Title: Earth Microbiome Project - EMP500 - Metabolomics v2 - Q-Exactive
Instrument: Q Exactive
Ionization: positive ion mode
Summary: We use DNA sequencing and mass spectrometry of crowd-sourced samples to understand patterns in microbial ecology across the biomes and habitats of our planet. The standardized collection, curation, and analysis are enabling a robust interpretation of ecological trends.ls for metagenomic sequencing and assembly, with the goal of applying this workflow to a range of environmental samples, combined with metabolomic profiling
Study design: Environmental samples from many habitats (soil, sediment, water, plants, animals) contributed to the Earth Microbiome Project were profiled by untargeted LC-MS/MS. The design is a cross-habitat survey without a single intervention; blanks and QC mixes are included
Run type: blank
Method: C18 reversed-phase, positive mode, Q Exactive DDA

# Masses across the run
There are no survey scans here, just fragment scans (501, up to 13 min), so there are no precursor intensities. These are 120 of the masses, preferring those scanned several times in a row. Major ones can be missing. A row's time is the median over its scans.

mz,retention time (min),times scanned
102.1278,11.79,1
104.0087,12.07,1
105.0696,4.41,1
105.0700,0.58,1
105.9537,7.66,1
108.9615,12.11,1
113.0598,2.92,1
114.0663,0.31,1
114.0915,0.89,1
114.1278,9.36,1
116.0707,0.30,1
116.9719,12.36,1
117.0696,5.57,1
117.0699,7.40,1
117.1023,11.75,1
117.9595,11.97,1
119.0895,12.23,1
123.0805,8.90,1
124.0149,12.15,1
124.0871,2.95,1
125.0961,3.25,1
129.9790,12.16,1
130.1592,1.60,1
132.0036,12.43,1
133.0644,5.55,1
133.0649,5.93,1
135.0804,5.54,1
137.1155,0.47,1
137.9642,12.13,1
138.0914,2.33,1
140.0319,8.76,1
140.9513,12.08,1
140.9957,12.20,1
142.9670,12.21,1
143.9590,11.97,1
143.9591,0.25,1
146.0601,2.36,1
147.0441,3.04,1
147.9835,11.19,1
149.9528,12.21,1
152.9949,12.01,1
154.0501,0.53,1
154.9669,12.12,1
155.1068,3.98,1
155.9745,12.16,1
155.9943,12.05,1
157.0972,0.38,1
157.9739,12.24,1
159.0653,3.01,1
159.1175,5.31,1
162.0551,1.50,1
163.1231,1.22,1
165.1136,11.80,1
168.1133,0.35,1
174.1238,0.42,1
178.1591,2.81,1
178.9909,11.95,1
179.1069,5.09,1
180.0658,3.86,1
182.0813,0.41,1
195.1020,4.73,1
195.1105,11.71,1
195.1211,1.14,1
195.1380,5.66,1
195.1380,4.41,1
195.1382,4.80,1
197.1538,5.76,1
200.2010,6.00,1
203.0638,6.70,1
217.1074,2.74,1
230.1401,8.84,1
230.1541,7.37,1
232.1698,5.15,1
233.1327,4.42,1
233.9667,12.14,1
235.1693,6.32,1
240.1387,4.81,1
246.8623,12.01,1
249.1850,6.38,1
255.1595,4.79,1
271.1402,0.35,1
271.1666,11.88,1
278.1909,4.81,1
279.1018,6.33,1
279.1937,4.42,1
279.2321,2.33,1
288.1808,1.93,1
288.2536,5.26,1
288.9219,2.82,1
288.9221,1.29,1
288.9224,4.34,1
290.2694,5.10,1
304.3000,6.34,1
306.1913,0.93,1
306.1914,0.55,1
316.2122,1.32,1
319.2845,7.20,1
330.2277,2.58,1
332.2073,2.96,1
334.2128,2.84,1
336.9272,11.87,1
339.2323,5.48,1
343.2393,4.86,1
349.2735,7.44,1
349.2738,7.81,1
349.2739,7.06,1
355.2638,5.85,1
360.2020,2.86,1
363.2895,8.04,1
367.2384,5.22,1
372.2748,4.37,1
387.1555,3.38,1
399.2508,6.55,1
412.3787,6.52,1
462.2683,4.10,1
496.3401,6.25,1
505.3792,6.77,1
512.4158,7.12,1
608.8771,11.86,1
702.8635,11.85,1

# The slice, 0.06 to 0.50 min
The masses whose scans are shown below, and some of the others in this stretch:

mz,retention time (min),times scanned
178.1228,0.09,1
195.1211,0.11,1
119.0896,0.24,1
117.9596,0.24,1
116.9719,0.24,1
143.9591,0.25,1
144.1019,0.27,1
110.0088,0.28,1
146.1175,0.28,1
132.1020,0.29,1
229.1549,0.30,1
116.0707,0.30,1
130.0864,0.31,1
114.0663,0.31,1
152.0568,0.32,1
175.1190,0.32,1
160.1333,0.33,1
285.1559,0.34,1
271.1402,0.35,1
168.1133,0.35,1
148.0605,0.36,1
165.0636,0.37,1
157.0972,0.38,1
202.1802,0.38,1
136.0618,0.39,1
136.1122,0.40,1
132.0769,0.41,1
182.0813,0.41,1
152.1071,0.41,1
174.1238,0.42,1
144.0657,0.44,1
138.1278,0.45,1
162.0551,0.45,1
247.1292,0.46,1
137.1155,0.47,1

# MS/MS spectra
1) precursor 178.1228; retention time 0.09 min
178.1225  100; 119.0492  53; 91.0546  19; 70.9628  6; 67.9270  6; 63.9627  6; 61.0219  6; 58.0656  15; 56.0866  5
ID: The ion is C11H16NO+. Confidence 1.00.
Ranked candidates for C11H16NO [M]+: (3-formylphenyl)methyl-trimethylazanium, C[N+](C)(C)Cc1cccc(C=O)c1: 34%; (2-formylphenyl)methyl-trimethylazanium, C[N+](C)(C)Cc1ccccc1C=O: 27%; trimethyl(phenacyl)azanium, C[N+](C)(C)CC(=O)c1ccccc1: 16%; (4-formylphenyl)methyl-trimethylazanium, C[N+](C)(C)Cc1ccc(C=O)cc1: 4%; none of these: 19%
Peak formulas, by exact mass: 178.1225 C11H16NO+ precursor; 119.0492 C8H7O+; 91.0546 C7H7+; 58.0656 C3H8N+

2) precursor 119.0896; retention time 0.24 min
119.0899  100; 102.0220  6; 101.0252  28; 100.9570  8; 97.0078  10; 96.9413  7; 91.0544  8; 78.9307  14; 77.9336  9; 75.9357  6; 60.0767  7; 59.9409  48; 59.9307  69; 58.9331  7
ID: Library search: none. Formula: undetermined.

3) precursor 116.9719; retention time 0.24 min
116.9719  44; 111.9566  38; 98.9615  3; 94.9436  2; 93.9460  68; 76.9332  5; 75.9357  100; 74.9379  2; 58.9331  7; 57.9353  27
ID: Reads as inorganic or metal-containing ion. Confidence 0.80.

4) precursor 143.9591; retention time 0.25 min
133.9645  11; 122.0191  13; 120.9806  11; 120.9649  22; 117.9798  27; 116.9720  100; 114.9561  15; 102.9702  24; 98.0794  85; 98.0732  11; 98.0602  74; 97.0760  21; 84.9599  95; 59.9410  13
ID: Reads as inorganic or metal-containing ion. Confidence 0.65.

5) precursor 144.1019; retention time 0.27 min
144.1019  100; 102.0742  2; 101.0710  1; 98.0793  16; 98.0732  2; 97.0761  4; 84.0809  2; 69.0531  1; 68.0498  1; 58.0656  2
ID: Ion formula probably C7H14NO2+.

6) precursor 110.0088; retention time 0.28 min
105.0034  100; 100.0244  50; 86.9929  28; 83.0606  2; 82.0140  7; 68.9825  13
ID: Probably not a sample metabolite as such: magnesium adduct ion, MgC3H4NO2+. Confidence 0.96.

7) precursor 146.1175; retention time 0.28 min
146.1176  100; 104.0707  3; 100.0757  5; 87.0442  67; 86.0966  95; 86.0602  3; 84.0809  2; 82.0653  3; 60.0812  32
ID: The ion is C7H16NO2+. Confidence 1.00. Class: Carboxylic acids and derivatives.
Peak formulas, by exact mass: 146.1176 C7H16NO2+ precursor; 100.0757 C5H10NO+; 87.0442 C4H7O2+; 86.0966 C5H12N+; 60.0812 C3H10N+

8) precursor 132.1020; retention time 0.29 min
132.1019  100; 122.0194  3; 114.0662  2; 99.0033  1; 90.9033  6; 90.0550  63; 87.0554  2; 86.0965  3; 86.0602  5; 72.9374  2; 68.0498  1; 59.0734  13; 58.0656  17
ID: Likely formula C6H13NO2 ([M+H]+, ion C6H14NO2+). Confidence 0.71.
Peak formulas, by exact mass: 132.1019 C6H14NO2+ precursor; 90.0550 C3H8NO2+; 86.0965 C5H12N+; 86.0602 C4H8NO+; 58.0656 C3H8N+

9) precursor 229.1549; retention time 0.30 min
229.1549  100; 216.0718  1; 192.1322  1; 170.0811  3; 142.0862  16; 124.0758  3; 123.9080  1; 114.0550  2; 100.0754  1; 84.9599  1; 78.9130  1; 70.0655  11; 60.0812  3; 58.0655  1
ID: [M]+ of C11H21N2O3; best candidate, uncertain: Tmap, CC(C(=O)N1CCCC1C(=O)[O-])[N+](C)(C)C. Confidence 0.70. Class: Carboxylic acids and derivatives.
Ranked candidates for C11H20N2O3 [M]+: Tmap, CC(C(=O)N1CCCC1C(=O)[O-])[N+](C)(C)C: 70%; none of these: 30%
Peak formulas, by exact mass: 229.1549 C11H21N2O3+ precursor; 170.0811 C8H12NO3+; 142.0862 C7H12NO2+; 124.0758 C7H10NO+; 114.0550 C5H8NO2+; 100.0754 C5H10NO+; 70.0655 C4H8N+; 60.0812 C3H10N+; 58.0655 C3H8N+

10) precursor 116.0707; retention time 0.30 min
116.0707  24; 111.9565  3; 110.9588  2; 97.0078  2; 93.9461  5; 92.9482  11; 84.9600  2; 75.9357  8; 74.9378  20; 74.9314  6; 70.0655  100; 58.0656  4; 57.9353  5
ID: The ion is C5H10NO2+. Possibly formed in the source. Confidence 1.00.
Peak formulas, by exact mass: 116.0707 C5H10NO2+ precursor; 70.0655 C4H8N+; 58.0656 C3H8N+

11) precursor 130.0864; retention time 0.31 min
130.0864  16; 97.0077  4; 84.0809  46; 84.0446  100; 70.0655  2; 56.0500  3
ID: [M+H]+ of C6H11NO2; best candidate, uncertain: Pipecolic acid, O=C(O)C1CCCCN1. Confidence 0.69.
Ranked candidates for C6H11NO2 [M+H]+: Pipecolic acid, O=C(O)C1CCCCN1: 69%; none of these: 31%
Peak formulas, by exact mass: 130.0864 C6H12NO2+ precursor; 84.0809 C5H10N+; 84.0446 C4H6NO+

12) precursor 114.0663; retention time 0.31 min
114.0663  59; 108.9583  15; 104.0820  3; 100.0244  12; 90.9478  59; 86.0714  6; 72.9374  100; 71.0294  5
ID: The ion is C4H8N3O+. A better scan would help confirm this. Much of the strong signal is not assigned to this ion.

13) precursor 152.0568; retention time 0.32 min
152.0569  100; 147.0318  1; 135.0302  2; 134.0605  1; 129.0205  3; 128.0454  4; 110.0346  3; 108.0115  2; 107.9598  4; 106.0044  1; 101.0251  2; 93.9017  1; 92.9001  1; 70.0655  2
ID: The ion is C5H6N5O+.

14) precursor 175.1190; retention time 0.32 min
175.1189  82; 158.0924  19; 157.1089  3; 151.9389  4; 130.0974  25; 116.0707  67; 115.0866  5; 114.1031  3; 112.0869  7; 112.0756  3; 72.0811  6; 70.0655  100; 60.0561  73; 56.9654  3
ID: [M+H]+ of Arginine (C6H14N4O2); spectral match. N=C(N)NCCCC(N)C(=O)O. Belongs to Carboxylic acids and derivatives.
Peak formulas, by exact mass: 175.1189 C6H15N4O2+ precursor; 158.0924 C6H12N3O2+; 157.1089 C6H13N4O+; 130.0974 C5H12N3O+; 116.0707 C5H10NO2+; 115.0866 C5H11N2O+; 114.1031 C5H12N3+; 112.0869 C5H10N3+; 72.0811 C4H10N+; 70.0655 C4H8N+

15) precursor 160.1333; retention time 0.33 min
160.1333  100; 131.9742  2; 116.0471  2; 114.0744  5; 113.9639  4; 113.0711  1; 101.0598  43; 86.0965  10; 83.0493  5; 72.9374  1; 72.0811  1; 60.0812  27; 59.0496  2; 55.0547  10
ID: The ion is C8H18NO2+. Confidence 1.00.
Peak formulas, by exact mass: 160.1333 C8H18NO2+ precursor; 101.0598 C5H9O2+; 86.0965 C5H12N+; 83.0493 C5H7O+; 60.0812 C3H10N+; 55.0547 C4H7+

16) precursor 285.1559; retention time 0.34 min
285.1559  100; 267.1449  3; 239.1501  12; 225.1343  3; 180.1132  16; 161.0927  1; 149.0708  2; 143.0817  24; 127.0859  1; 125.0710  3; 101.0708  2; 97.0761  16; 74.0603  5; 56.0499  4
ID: The ion is C12H21N4O4+. Confidence 0.94. Class: Carboxylic acids and derivatives.
Peak formulas, by exact mass: 285.1559 C12H21N4O4+ precursor; 267.1449 C12H19N4O3+; 239.1501 C11H19N4O2+; 225.1343 C10H17N4O2+; 180.1132 C9H14N3O+; 161.0927 C6H13N2O3+; 149.0708 C8H9N2O+; 143.0817 C6H11N2O2+; 127.0859 C6H11N2O+; 125.0710 C6H9N2O+; 101.0708 C4H9N2O+; 97.0761 C5H9N2+; 74.0603 C3H8NO+; 56.0499 C3H6N+

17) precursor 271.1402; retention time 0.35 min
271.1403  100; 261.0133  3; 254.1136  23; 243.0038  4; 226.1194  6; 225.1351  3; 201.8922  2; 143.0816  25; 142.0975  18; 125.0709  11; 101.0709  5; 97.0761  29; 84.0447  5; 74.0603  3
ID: Likely formula C11H18N4O4 ([M+H]+, ion C11H19N4O4+). Confidence 0.96. Class: Carboxylic acids and derivatives.
Ranked candidates for C11H18N4O4 [M+H]+: CC1=NC(C(=O)NC(CCC(N)=O)C(=O)O)CCN1 (in silico): 19%; CN1C(=N)CCC1C(=O)NC(CCC(N)=O)C(=O)O (in silico): 3%; none of these: 78%
Peak formulas, by exact mass: 271.1403 C11H19N4O4+ precursor; 254.1136 C11H16N3O4+; 226.1194 C10H16N3O3+; 225.1351 C10H17N4O2+; 143.0816 C6H11N2O2+; 142.0975 C6H12N3O+; 125.0709 C6H9N2O+; 101.0709 C4H9N2O+; 97.0761 C5H9N2+; 84.0447 C4H6NO+; 74.0603 C3H8NO+

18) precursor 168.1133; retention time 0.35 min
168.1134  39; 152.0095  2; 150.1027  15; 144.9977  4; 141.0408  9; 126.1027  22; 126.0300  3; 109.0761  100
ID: Likely formula C8H13N3O ([M+H]+, ion C8H14N3O+). Confidence 0.98.
Ranked candidates for C8H13N3O [M+H]+: N-[2-(1-methylimidazol-4-yl)ethyl]acetamide, CC(=O)NCCc1cn(C)cn1: 17%; CC(=O)N(C)CCc1c[nH]cn1 (in silico): 12%; N-[2-(2-methyl-1H-imidazol-5-yl)ethyl]acetamide, CC(=O)NCCc1cnc(C)[nH]1: 9%; none of these: 62%
Peak formulas, by exact mass: 168.1134 C8H14N3O+ precursor; 150.1027 C8H12N3+; 126.1027 C6H12N3+; 109.0761 C6H9N2+

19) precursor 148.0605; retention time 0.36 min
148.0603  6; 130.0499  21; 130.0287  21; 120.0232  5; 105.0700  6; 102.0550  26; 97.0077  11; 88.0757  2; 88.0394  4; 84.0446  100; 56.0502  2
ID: [M+H]+ of glutamic acid (C5H9NO4); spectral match. C(N)(CCC(=O)O)C(=O)O. Belongs to Carboxylic acids and derivatives.
Peak formulas, by exact mass: 148.0603 C5H10NO4+ precursor; 130.0499 C5H8NO3+; 102.0550 C4H8NO2+; 88.0394 C3H6NO2+; 84.0446 C4H6NO+; 56.0502 C3H6N+

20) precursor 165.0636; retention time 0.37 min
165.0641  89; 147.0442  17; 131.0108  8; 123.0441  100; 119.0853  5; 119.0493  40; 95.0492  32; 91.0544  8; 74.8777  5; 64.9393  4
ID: The ion is C6H10N2NaO2+. Another ion of the same compound would help confirm this. Much of the strong signal is not assigned to this ion.

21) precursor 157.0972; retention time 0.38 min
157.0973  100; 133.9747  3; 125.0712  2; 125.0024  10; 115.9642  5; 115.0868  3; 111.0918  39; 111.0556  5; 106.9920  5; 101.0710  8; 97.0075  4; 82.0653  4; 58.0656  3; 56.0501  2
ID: Likely formula C7H12N2O2 ([M+H]+, ion C7H13N2O2+). Confidence 0.98.
Ranked candidates for C7H12N2O2 [M+H]+: 2-ethyl-1,4,5,6-tetrahydropyrimidine-6-carboxylic acid, CCC1=NCCC(C(=O)O)N1: 36%; none of these: 64%
Peak formulas, by exact mass: 157.0973 C7H13N2O2+ precursor; 125.0712 C6H9N2O+; 115.0868 C5H11N2O+; 111.0918 C6H11N2+; 111.0556 C5H7N2O+; 101.0710 C4H9N2O+; 82.0653 C5H8N+; 58.0656 C3H8N+; 56.0501 C3H6N+

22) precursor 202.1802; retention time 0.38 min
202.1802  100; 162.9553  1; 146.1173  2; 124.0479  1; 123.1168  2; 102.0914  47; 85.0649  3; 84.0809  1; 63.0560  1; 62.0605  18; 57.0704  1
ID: [M+H]+ of C11H23NO2, probably 4-Hydroxy-1-(2-hydroxyethyl)-2,2,6,6-tetramethylpiperidine, CC1(C)CC(O)CC(C)(C)N1CCO. Confidence 0.78. Class: Piperidines.
Ranked candidates for C11H23NO2 [M+H]+: 4-Hydroxy-1-(2-hydroxyethyl)-2,2,6,6-tetramethylpiperidine, CC1(C)CC(O)CC(C)(C)N1CCO: 78%; 1-(2-hydroxyethyl)-2,2,5,6-tetramethylpiperidin-4-ol, CC1C(O)CC(C)(C)N(CCO)C1C: 4%; 1-(2-hydroxyethyl)-2,2,5,5-tetramethylpiperidin-4-ol, CC1(C)CN(CCO)C(C)(C)CC1O: 4%; none of these: 14%
Peak formulas, by exact mass: 202.1802 C11H24NO2+ precursor; 146.1173 C7H16NO2+; 123.1168 C9H15+; 102.0914 C5H12NO+; 85.0649 C5H9O+; 62.0605 C2H8NO+

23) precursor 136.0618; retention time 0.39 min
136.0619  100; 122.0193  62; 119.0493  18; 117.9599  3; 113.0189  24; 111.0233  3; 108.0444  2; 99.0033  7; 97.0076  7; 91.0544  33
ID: The ion is C5H6N5+.

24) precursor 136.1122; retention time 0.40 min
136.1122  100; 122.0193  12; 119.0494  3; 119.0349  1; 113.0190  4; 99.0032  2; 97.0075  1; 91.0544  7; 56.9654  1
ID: The ion is C9H14N+.

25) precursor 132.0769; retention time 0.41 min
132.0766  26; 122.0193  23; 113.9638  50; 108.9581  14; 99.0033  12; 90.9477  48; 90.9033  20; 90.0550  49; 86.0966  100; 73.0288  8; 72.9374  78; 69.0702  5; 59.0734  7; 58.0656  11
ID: The ion is C4H10N3O2+. Much of the strong signal is not assigned to this ion.

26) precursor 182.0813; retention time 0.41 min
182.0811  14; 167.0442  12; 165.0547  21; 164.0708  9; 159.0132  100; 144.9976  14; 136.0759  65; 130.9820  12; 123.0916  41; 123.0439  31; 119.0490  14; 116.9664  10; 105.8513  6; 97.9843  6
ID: The ion is C9H12NO3+. A better scan would help confirm this.

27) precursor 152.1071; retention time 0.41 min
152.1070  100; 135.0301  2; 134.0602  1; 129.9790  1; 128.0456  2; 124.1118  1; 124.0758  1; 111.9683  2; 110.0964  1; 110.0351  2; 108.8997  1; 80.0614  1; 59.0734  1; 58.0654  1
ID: Ion formula probably C9H14NO+.

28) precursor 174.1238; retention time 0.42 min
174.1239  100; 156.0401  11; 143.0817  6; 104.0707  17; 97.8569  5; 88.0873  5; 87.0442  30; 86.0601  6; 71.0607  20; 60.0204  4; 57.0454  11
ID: Likely formula C7H15N3O2 ([M+H]+, ion C7H16N3O2+). Confidence 0.97. Class: Carboxylic acids and derivatives.
Ranked candidates for C7H15N3O2 [M+H]+: CN=C(NC)NCCCC(=O)O (in silico): 21%; none of these: 79%
Peak formulas, by exact mass: 174.1239 C7H16N3O2+ precursor; 143.0817 C6H11N2O2+; 104.0707 C4H10NO2+; 88.0873 C3H10N3+; 87.0442 C4H7O2+; 86.0601 C4H8NO+; 71.0607 C3H7N2+; 57.0454 C2H5N2+

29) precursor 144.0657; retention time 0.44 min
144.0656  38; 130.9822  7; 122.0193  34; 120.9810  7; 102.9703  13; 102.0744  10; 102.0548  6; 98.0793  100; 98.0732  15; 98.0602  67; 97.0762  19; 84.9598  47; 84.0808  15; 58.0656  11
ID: Likely formula C6H9NO3 ([M+H]+, ion C6H10NO3+).

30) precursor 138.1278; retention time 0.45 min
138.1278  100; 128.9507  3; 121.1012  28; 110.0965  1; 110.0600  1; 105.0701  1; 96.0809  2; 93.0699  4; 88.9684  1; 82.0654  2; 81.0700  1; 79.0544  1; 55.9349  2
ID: The ion is C9H16N+. Confidence 1.00.
Peak formulas, by exact mass: 138.1278 C9H16N+ precursor; 121.1012 C9H13+; 96.0809 C6H10N+; 93.0699 C7H9+; 82.0654 C5H8N+

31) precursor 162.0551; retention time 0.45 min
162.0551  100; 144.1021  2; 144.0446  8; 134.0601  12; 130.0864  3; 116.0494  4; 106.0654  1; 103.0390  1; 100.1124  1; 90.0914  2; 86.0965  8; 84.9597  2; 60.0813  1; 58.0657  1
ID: The ion is C9H8NO2+. Confidence 0.94.
Peak formulas, by exact mass: 162.0551 C9H8NO2+ precursor; 144.0446 C9H6NO+; 134.0601 C8H8NO+; 116.0494 C8H6N+; 106.0654 C7H8N+

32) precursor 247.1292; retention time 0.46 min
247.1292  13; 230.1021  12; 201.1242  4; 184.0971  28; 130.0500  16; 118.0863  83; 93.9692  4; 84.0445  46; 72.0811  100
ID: [M+H]+ of C10H18N2O5, probably gamma-glutamylvaline, CC(C)C(NC(=O)CCC(N)C(=O)O)C(=O)O. Confidence 0.71. Class: Carboxylic acids and derivatives.
Ranked candidates for C10H18N2O5 [M+H]+: gamma-glutamylvaline, CC(C)C(NC(=O)CCC(N)C(=O)O)C(=O)O: 71%; 2-amino-5-[[(1S)-1-carboxybutyl]amino]-5-oxopentanoic acid, CCCC(NC(=O)CCC(N)C(=O)O)C(=O)O: 4%; none of these: 25%
Peak formulas, by exact mass: 247.1292 C10H19N2O5+ precursor; 230.1021 C10H16NO5+; 201.1242 C9H17N2O3+; 184.0971 C9H14NO3+; 130.0500 C5H8NO3+; 118.0863 C5H12NO2+; 84.0445 C4H6NO+; 72.0811 C4H10N+ valine immonium

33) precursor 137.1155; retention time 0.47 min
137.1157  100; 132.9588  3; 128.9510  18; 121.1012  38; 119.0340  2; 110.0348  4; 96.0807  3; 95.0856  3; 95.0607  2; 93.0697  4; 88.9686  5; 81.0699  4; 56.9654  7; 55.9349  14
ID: Ion formula probably C9H14N+. The selected precursor is its M+1 isotope peak.

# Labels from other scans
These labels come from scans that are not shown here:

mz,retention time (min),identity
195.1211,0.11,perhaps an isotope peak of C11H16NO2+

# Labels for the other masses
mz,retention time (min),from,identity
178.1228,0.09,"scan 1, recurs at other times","C11H16NO+ (perhaps background, or a peak's tail)"
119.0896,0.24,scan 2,unknown
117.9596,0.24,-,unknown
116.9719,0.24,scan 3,probably an inorganic or metal-containing ion
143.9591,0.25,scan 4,probably an inorganic or metal-containing ion
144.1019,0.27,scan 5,tentatively C7H14NO2+
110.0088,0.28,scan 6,probably a magnesium adduct ion
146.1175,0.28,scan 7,C7H16NO2+
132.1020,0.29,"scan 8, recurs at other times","probably C6H13NO2 [M+H]+ (perhaps background, or a peak's tail)"
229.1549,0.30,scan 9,"tentatively Tmap, C11H21N2O3 [M]+"
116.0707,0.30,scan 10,C5H10NO2+
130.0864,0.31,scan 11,"tentatively Pipecolic acid, C6H11NO2 [M+H]+"
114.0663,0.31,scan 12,probably C4H8N3O+ (the spectrum may be mixed)
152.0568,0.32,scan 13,probably C5H6N5O+
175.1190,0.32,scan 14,"putatively Arginine, C6H14N4O2 [M+H]+"
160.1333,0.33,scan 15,C8H18NO2+
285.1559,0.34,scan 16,C12H21N4O4+
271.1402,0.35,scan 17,probably C11H18N4O4 [M+H]+
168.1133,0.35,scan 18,probably C8H13N3O [M+H]+
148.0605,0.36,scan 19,"putatively glutamic acid, C5H9NO4 [M+H]+"
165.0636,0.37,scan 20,probably C6H10N2NaO2+ (the spectrum may be mixed)
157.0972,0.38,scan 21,probably C7H12N2O2 [M+H]+
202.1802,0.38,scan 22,"likely 4-Hydroxy-1-(2-hydroxyethyl)-2,2,6,6-tetramethylpiperidine, C11H23NO2 [M+H]+, usually a lab contaminant"
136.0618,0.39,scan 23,probably C5H6N5+
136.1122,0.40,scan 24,probably C9H14N+
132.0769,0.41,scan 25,probably C4H10N3O2+ (the spectrum may be mixed)
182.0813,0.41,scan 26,probably C9H12NO3+
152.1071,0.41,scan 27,tentatively C9H14NO+
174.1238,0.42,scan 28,probably C7H15N3O2 [M+H]+
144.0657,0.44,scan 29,probably C6H9NO3 [M+H]+
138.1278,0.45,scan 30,C9H16N+
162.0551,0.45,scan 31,C9H8NO2+
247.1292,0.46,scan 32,"likely gamma-glutamylvaline, C10H18N2O5 [M+H]+"
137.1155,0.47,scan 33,perhaps an isotope peak of C9H14N+